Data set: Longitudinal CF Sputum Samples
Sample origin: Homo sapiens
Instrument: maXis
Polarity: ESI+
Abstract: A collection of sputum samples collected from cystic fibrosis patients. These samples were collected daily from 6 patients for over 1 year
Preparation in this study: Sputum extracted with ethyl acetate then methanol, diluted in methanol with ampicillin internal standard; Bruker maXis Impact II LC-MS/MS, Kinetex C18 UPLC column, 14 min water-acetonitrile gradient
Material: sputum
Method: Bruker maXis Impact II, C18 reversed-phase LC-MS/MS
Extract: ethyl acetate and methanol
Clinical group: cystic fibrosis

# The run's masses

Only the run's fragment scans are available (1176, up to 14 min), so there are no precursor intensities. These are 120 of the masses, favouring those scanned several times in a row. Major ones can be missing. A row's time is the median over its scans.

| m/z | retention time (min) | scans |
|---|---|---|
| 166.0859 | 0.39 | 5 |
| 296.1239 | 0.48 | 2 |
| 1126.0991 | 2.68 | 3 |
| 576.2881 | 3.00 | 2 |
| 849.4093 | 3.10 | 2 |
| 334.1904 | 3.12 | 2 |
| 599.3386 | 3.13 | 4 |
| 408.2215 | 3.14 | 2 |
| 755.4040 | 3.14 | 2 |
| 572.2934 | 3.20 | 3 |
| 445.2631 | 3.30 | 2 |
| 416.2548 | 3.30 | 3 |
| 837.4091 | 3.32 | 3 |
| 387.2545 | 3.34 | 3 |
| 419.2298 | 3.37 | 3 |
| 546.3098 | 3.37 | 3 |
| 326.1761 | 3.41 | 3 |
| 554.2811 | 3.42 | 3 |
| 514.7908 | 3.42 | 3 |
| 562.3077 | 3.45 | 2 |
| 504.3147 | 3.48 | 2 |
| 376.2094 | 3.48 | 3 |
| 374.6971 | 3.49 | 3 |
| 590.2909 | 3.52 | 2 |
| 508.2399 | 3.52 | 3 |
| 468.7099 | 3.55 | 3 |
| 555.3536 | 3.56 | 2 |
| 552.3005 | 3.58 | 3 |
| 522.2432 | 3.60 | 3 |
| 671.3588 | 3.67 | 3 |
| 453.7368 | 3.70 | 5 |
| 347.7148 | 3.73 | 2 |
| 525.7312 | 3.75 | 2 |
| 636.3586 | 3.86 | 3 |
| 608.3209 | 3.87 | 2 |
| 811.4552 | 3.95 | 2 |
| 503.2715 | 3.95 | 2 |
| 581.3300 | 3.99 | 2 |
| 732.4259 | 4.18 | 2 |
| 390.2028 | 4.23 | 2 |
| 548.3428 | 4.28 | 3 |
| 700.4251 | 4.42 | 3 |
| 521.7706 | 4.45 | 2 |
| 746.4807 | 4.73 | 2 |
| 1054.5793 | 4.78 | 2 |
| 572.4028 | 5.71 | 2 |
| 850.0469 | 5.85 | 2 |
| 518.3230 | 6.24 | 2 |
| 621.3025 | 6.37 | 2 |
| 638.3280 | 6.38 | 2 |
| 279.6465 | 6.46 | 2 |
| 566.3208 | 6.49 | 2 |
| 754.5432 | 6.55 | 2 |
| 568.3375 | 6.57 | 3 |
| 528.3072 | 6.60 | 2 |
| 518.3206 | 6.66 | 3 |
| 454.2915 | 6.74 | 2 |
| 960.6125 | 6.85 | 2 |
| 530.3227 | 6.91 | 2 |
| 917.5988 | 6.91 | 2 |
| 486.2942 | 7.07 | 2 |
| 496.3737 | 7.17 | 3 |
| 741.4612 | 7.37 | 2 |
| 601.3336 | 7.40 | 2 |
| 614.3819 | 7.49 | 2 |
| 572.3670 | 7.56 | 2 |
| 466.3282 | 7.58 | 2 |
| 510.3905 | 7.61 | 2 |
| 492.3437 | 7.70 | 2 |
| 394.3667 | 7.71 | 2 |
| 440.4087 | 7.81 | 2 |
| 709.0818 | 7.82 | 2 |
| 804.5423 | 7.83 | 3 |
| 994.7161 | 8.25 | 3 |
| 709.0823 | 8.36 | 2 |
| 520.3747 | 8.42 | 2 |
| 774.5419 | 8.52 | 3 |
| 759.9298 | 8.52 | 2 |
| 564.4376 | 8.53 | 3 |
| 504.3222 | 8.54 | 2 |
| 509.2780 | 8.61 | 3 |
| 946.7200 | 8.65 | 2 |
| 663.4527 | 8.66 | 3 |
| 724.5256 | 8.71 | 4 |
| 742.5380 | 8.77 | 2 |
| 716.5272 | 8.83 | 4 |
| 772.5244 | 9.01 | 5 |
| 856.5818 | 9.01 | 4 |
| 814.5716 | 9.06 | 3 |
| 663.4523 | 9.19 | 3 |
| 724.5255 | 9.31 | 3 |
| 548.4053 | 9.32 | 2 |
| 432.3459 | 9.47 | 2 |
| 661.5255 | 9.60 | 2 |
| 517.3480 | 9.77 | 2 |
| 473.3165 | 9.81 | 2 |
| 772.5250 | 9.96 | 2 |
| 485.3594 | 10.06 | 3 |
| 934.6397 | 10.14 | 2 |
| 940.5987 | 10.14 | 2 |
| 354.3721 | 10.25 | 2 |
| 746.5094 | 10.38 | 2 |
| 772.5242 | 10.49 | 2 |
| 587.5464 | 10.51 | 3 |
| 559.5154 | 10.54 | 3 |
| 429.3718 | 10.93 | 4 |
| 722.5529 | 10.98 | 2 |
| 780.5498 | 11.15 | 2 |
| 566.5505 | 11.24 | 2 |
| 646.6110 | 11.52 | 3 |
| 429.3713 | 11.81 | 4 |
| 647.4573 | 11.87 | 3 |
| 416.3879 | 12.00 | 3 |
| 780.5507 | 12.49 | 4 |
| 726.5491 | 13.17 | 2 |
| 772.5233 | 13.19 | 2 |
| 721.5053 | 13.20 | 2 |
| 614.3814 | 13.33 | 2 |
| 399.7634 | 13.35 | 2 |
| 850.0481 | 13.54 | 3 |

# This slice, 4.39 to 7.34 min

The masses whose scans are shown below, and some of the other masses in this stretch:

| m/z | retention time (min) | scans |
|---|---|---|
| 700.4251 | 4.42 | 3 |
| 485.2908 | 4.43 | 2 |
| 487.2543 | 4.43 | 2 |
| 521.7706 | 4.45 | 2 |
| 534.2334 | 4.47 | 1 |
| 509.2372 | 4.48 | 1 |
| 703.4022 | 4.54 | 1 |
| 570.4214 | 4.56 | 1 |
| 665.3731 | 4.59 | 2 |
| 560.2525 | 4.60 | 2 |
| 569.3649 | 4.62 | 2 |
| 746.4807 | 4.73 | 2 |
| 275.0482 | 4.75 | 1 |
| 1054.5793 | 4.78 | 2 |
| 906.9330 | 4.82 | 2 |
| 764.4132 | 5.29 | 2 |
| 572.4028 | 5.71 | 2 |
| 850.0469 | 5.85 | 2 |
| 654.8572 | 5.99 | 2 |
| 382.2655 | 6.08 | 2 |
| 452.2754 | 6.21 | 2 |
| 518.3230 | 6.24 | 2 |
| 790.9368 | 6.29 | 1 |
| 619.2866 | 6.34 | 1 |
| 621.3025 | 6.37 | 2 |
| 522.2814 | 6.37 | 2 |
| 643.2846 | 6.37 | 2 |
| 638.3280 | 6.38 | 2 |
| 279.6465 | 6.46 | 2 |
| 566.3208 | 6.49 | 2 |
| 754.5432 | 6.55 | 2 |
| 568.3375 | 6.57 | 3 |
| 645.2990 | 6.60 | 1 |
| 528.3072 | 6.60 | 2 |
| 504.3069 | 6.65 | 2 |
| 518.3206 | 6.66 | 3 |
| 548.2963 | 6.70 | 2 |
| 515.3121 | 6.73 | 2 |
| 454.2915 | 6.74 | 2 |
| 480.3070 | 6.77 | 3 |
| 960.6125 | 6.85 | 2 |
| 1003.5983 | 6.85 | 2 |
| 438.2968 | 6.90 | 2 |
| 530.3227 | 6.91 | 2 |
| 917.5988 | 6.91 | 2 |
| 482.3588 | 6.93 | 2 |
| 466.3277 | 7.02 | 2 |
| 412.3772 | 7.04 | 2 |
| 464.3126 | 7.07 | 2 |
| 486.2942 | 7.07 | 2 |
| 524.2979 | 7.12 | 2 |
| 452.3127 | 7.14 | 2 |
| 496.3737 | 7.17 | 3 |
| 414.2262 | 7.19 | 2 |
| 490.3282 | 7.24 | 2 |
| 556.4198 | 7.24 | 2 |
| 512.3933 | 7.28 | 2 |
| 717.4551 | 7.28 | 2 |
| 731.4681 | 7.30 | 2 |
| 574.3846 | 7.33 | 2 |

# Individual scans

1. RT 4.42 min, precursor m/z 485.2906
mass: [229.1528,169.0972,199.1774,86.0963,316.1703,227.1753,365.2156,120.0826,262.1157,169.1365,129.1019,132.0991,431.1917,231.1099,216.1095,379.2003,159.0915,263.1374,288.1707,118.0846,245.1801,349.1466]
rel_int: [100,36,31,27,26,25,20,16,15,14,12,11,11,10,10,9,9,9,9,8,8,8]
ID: Fragments with one fitting formula: 169.0972 C8H13N2O2+, 159.0915 C10H11N2+, 129.1019 C6H13N2O+, 86.0963 C5H12N+. Often a marker: 86.0963 (leucine or isoleucine immonium); isomers are possible.

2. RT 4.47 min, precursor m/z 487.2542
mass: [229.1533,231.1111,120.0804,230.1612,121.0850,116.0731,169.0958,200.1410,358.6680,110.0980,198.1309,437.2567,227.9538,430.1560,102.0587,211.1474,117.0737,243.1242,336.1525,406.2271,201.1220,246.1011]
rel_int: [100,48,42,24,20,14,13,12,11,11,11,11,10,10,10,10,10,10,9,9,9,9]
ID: Ion C25H35N4O6+, likely [M+H]+ of C25H34N4O6; structure open. Estimated probability 0.78.

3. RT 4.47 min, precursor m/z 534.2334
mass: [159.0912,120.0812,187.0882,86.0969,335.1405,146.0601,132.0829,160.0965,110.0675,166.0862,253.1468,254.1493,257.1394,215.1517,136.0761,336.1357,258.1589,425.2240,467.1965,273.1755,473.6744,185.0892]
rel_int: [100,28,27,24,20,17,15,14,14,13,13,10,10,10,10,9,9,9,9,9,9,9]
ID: Peaks explained: 159.0912 C10H11N2+, 146.0601 C9H8NO+, 120.0812 C8H10N+, 86.0969 C5H12N+. Ion formula probably C28H32N5O6+. Estimated probability 0.72.

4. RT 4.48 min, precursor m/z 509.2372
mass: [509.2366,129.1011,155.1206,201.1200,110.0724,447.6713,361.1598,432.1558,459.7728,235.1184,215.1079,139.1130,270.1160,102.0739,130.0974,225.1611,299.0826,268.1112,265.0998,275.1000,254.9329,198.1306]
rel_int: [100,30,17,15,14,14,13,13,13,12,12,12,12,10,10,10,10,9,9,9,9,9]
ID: Appears at about the same time as scan 2, and the two masses fit one molecule, C25H34N4O6, as [M+H]+ there and [M+Na]+ here. That would make the ion C25H34N4NaO6+.

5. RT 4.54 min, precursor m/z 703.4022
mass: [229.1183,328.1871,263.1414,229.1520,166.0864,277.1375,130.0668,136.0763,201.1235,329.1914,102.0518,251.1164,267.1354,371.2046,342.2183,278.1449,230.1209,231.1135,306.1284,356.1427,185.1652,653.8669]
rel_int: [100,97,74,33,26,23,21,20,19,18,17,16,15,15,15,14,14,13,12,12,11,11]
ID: Ion C35H55N6O9+, likely [M+H]+ of C35H54N6O9; structure open. This scan alone may not settle the call. Estimated probability 0.86.

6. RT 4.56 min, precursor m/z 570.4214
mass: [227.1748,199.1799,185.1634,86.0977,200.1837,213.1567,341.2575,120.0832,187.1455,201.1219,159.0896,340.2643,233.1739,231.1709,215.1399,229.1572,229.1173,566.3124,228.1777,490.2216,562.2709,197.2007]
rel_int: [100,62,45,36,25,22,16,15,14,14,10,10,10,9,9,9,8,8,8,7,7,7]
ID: Fragments: 227.1748 C12H23N2O2+, 199.1799 C11H23N2O+. Ion formula probably C29H56N5O6+. Estimated probability 0.59.

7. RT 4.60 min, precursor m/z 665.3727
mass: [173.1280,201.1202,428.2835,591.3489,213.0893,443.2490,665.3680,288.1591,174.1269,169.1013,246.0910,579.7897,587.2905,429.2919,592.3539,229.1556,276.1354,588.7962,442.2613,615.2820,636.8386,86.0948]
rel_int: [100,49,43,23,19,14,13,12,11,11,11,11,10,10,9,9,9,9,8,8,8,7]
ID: Fragments with one fitting formula: 174.1269 C12H16N+, 173.1280 C8H17N2O2+, 169.1013 C13H13+.

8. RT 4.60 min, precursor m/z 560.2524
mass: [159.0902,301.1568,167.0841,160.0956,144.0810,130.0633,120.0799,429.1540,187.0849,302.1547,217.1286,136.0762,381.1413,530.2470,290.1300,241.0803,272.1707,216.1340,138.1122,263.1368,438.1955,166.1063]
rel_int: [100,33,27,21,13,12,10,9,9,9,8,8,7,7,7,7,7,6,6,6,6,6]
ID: Ion C27H38N5O6S+, likely [M+H]+ of C27H37N5O6S; structure open.

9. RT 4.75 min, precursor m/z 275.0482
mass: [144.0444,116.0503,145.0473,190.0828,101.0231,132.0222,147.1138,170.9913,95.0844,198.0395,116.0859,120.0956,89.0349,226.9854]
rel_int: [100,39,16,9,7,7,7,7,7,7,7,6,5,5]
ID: Assigned product ions: 144.0444 C9H6NO+, 101.0231 C4H5O3+, 89.0349 C2H5N2O2+. Ion C13H11N2O3S+, likely [M+H]+ of C13H10N2O3S; structure open. Estimated probability 0.78.
Chance of each structure for C13H10N2O3S [M+H]+: Indolokine A4, O=C(C1=NC(C(=O)O)CS1)c1c[nH]c2ccccc12: 20%; none of these: 80%

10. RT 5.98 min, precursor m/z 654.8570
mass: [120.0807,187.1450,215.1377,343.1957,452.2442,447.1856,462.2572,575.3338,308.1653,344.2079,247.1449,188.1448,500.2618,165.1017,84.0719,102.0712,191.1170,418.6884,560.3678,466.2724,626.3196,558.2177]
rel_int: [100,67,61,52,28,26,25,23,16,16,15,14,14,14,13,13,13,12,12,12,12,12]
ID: Fragments with one fitting formula: 165.1017 C9H13N2O+, 120.0807 C8H10N+. Often a marker: 120.0807 (phenylalanine immonium); isomers are possible.

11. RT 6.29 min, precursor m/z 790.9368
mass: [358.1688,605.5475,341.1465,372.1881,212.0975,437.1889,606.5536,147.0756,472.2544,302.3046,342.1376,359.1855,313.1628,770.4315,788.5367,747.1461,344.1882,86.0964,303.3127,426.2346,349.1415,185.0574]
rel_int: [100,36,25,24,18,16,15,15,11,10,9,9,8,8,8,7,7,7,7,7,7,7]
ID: Fragments with one fitting formula: 147.0756 C5H11N2O3+, 86.0964 C5H12N+.

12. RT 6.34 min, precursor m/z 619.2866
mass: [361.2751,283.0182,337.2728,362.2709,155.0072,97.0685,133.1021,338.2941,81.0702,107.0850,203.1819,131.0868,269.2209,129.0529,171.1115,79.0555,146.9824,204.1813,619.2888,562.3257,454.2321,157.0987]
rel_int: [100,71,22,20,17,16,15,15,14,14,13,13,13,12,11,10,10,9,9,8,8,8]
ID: Ion formula probably C27H49NaO12P+. This scan alone may not settle the call.

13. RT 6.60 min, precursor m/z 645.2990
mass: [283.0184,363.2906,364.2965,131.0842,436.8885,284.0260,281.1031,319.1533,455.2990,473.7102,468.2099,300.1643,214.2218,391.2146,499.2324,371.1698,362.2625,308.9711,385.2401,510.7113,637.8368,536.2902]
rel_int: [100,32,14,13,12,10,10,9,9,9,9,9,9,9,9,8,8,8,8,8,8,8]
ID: Tentatively the lipid LPI 20:3 (C29H51O12P, [M+Na]+). Estimated probability 0.65.

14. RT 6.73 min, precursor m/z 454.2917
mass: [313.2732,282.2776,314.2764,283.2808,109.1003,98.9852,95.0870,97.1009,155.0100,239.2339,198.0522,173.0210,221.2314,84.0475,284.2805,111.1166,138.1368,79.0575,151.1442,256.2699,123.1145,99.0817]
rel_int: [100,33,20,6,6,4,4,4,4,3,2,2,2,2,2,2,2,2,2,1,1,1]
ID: LPE 16:0, C21H44NO7P, [M+H]+; lysophosphatidylethanolamine by its class-specific fragments.

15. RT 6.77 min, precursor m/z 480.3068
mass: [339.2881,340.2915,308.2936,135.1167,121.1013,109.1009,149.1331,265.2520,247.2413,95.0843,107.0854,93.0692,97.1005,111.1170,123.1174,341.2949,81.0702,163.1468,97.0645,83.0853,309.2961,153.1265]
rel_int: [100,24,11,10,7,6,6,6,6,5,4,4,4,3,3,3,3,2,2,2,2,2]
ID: LPE 18:1, C23H46NO7P, [M+H]+; lysophosphatidylethanolamine by its class-specific fragments.

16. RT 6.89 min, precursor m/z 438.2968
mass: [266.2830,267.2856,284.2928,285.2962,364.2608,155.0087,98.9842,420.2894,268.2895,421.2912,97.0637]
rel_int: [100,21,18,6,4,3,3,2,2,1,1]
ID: Ion C21H45NO6P+, likely [M+H]+ of C21H44NO6P; structure open. Estimated probability 0.98. Likely class: Glycerophospholipids.

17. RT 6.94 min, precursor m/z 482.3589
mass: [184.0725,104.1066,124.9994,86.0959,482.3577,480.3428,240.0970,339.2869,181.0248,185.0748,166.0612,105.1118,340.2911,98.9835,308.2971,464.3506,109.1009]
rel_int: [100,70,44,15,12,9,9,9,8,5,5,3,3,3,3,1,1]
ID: Marker ions: 184.0725 phosphocholine head group, 104.1066 choline. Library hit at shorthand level: LPC O-16:0 | C24H52NO6P | [M+H]+. Belongs to ether lysophosphatidylcholine.

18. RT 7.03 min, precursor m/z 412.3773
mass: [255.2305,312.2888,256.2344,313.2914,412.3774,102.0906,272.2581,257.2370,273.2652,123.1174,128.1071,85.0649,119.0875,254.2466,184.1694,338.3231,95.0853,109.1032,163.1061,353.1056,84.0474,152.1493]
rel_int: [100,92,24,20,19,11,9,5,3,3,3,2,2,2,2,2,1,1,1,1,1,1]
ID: Ion C25H50NO3+, likely [M+H]+ of C25H49NO3; structure open. Estimated probability 0.92. Likely class: Fatty Acyls.
Chance of each structure for C25H49NO3 [M+H]+: CCCCCCCCCCCCCC(=O)OCCN1C(C)(C)CC(O)CC1(C)C (in silico): 20%; none of these: 80%

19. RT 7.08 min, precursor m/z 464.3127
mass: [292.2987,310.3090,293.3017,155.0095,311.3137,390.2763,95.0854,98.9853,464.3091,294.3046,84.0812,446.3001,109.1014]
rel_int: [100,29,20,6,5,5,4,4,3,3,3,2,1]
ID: [M+H]+ of LPE O-18:2, C23H46NO6P; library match, given at the level the spectrum supports. (ether lysophosphatidylethanolamine)

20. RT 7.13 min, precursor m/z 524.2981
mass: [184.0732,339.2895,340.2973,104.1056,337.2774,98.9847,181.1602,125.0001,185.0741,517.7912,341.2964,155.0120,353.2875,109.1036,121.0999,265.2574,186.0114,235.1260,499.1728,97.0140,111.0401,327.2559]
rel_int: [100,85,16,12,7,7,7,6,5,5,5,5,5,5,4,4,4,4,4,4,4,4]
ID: Lipid LPS 18:1 (C24H46NO9P, [M+H]+); chains and positions are not fixed. Estimated probability 0.93.

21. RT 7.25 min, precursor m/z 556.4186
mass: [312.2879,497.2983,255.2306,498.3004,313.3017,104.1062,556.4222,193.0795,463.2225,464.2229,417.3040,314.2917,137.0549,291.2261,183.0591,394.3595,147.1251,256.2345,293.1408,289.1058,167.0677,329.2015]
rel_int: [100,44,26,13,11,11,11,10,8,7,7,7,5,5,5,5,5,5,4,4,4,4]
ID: Ion formula probably C31H58NO7+. Estimated probability 0.61.

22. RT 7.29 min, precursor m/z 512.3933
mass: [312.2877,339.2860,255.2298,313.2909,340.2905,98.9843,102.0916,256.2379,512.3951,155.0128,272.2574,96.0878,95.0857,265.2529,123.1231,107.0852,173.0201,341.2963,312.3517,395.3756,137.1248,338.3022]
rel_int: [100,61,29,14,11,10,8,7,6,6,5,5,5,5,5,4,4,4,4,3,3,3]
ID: Ion formula probably C29H54NO6+.

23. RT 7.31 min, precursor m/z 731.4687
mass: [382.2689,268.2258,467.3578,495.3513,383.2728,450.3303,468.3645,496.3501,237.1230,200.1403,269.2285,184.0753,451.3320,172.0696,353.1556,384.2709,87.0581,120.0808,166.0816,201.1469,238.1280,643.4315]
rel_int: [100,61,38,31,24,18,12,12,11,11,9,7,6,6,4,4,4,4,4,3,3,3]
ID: Fragments: 495.3513 C26H47N4O5+, 382.2689 C20H36N3O4+, 268.2258 C16H30NO2+. Ion C38H63N6O8+, likely [M+H]+ of C38H62N6O8; structure open. Estimated probability 0.91. Likely class: Polypeptides.
Chance of each structure for C38H62N6O8 [M+H]+: CCCCCCCCCCCCCC(=O)NCC(=O)NC(CC(N)=O)C(=O)NC(C(=O)NC(Cc1ccccc1)C(=O)NC(C)C(=O)O)C(C)CC (in silico): 13%; none of these: 87%

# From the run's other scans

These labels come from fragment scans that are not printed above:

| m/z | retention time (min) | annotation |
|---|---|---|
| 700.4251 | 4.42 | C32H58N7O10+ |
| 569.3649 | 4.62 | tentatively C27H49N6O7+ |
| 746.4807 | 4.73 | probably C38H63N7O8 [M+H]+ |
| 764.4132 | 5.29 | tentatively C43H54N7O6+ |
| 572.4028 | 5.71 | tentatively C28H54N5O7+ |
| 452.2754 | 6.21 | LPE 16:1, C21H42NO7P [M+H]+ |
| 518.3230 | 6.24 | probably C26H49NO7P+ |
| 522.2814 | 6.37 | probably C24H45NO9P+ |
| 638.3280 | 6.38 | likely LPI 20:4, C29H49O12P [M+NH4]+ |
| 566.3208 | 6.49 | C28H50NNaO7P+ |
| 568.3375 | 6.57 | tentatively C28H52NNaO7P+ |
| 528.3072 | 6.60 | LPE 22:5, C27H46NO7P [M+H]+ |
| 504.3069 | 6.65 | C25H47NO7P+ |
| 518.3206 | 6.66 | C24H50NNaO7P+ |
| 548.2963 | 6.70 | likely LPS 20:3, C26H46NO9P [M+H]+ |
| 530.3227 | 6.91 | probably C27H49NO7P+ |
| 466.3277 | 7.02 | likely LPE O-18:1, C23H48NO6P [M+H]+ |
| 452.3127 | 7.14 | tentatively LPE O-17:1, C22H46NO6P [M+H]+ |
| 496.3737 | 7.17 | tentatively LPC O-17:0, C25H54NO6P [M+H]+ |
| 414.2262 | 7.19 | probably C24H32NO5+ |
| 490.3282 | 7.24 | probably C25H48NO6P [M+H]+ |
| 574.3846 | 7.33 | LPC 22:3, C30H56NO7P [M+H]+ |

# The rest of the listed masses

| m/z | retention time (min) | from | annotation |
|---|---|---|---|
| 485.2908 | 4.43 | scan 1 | not assigned |
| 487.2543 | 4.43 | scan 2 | probably C25H34N4O6 [M+H]+ |
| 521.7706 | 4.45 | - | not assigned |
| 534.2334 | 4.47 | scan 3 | tentatively C28H32N5O6+ |
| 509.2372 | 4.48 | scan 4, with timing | probably [M+Na]+ of the molecule that gives 487.2543 (C25H34N4O6) |
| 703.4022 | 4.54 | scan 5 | probably C35H54N6O9 [M+H]+ |
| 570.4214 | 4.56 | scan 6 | tentatively C29H56N5O6+ |
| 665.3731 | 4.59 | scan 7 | not assigned |
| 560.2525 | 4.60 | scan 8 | probably C27H37N5O6S [M+H]+ |
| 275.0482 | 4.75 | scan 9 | probably C13H10N2O3S [M+H]+ |
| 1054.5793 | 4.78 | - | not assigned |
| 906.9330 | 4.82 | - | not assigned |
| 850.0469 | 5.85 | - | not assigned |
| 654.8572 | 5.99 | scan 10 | not assigned |
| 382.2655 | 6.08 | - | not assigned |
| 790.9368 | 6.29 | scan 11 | not assigned |
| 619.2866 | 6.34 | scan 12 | tentatively C27H49NaO12P+ |
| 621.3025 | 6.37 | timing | probably [M+H]+ of the molecule that gives 638.3280 (likely LPI 20:4) |
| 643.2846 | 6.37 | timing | probably [M+Na]+ of the molecule that gives 638.3280 (likely LPI 20:4) |
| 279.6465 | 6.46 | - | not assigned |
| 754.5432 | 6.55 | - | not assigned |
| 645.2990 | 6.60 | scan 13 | tentatively LPI 20:3, C29H51O12P [M+Na]+ |
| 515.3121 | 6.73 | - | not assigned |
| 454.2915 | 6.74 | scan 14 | LPE 16:0, C21H44NO7P [M+H]+ |
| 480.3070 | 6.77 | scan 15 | LPE 18:1, C23H46NO7P [M+H]+ |
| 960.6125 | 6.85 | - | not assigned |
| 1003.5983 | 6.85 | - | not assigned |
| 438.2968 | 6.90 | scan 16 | probably C21H44NO6P [M+H]+ |
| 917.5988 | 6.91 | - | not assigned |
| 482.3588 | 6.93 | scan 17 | putatively LPC O-16:0, C24H52NO6P [M+H]+ |
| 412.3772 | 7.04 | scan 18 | probably C25H49NO3 [M+H]+ |
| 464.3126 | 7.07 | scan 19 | putatively LPE O-18:2, C23H46NO6P [M+H]+ |
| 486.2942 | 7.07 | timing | probably [M+Na]+ of the molecule that gives 464.3126 (putatively LPE O-18:2) |
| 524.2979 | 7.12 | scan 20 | LPS 18:1, C24H46NO9P [M+H]+ |
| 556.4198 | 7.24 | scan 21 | tentatively C31H58NO7+ |
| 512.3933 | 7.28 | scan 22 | tentatively C29H54NO6+ |
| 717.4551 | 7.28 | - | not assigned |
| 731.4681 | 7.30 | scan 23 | probably C38H62N6O8 [M+H]+ |

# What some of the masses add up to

- At 4.43 min, 2 masses probably come from one molecule, C25H34N4O6: 487.2543 [M+H]+ and 509.2372 [M+Na]+.
- At 6.38 min, 3 masses probably come from one molecule, likely LPI 20:4 (C29H49O12P): 638.3280 [M+NH4]+, 621.3025 [M+H]+ and 643.2846 [M+Na]+.
- At 7.07 min, 2 masses probably come from one molecule, putatively LPE O-18:2 (C23H46NO6P): 464.3126 [M+H]+ and 486.2942 [M+Na]+.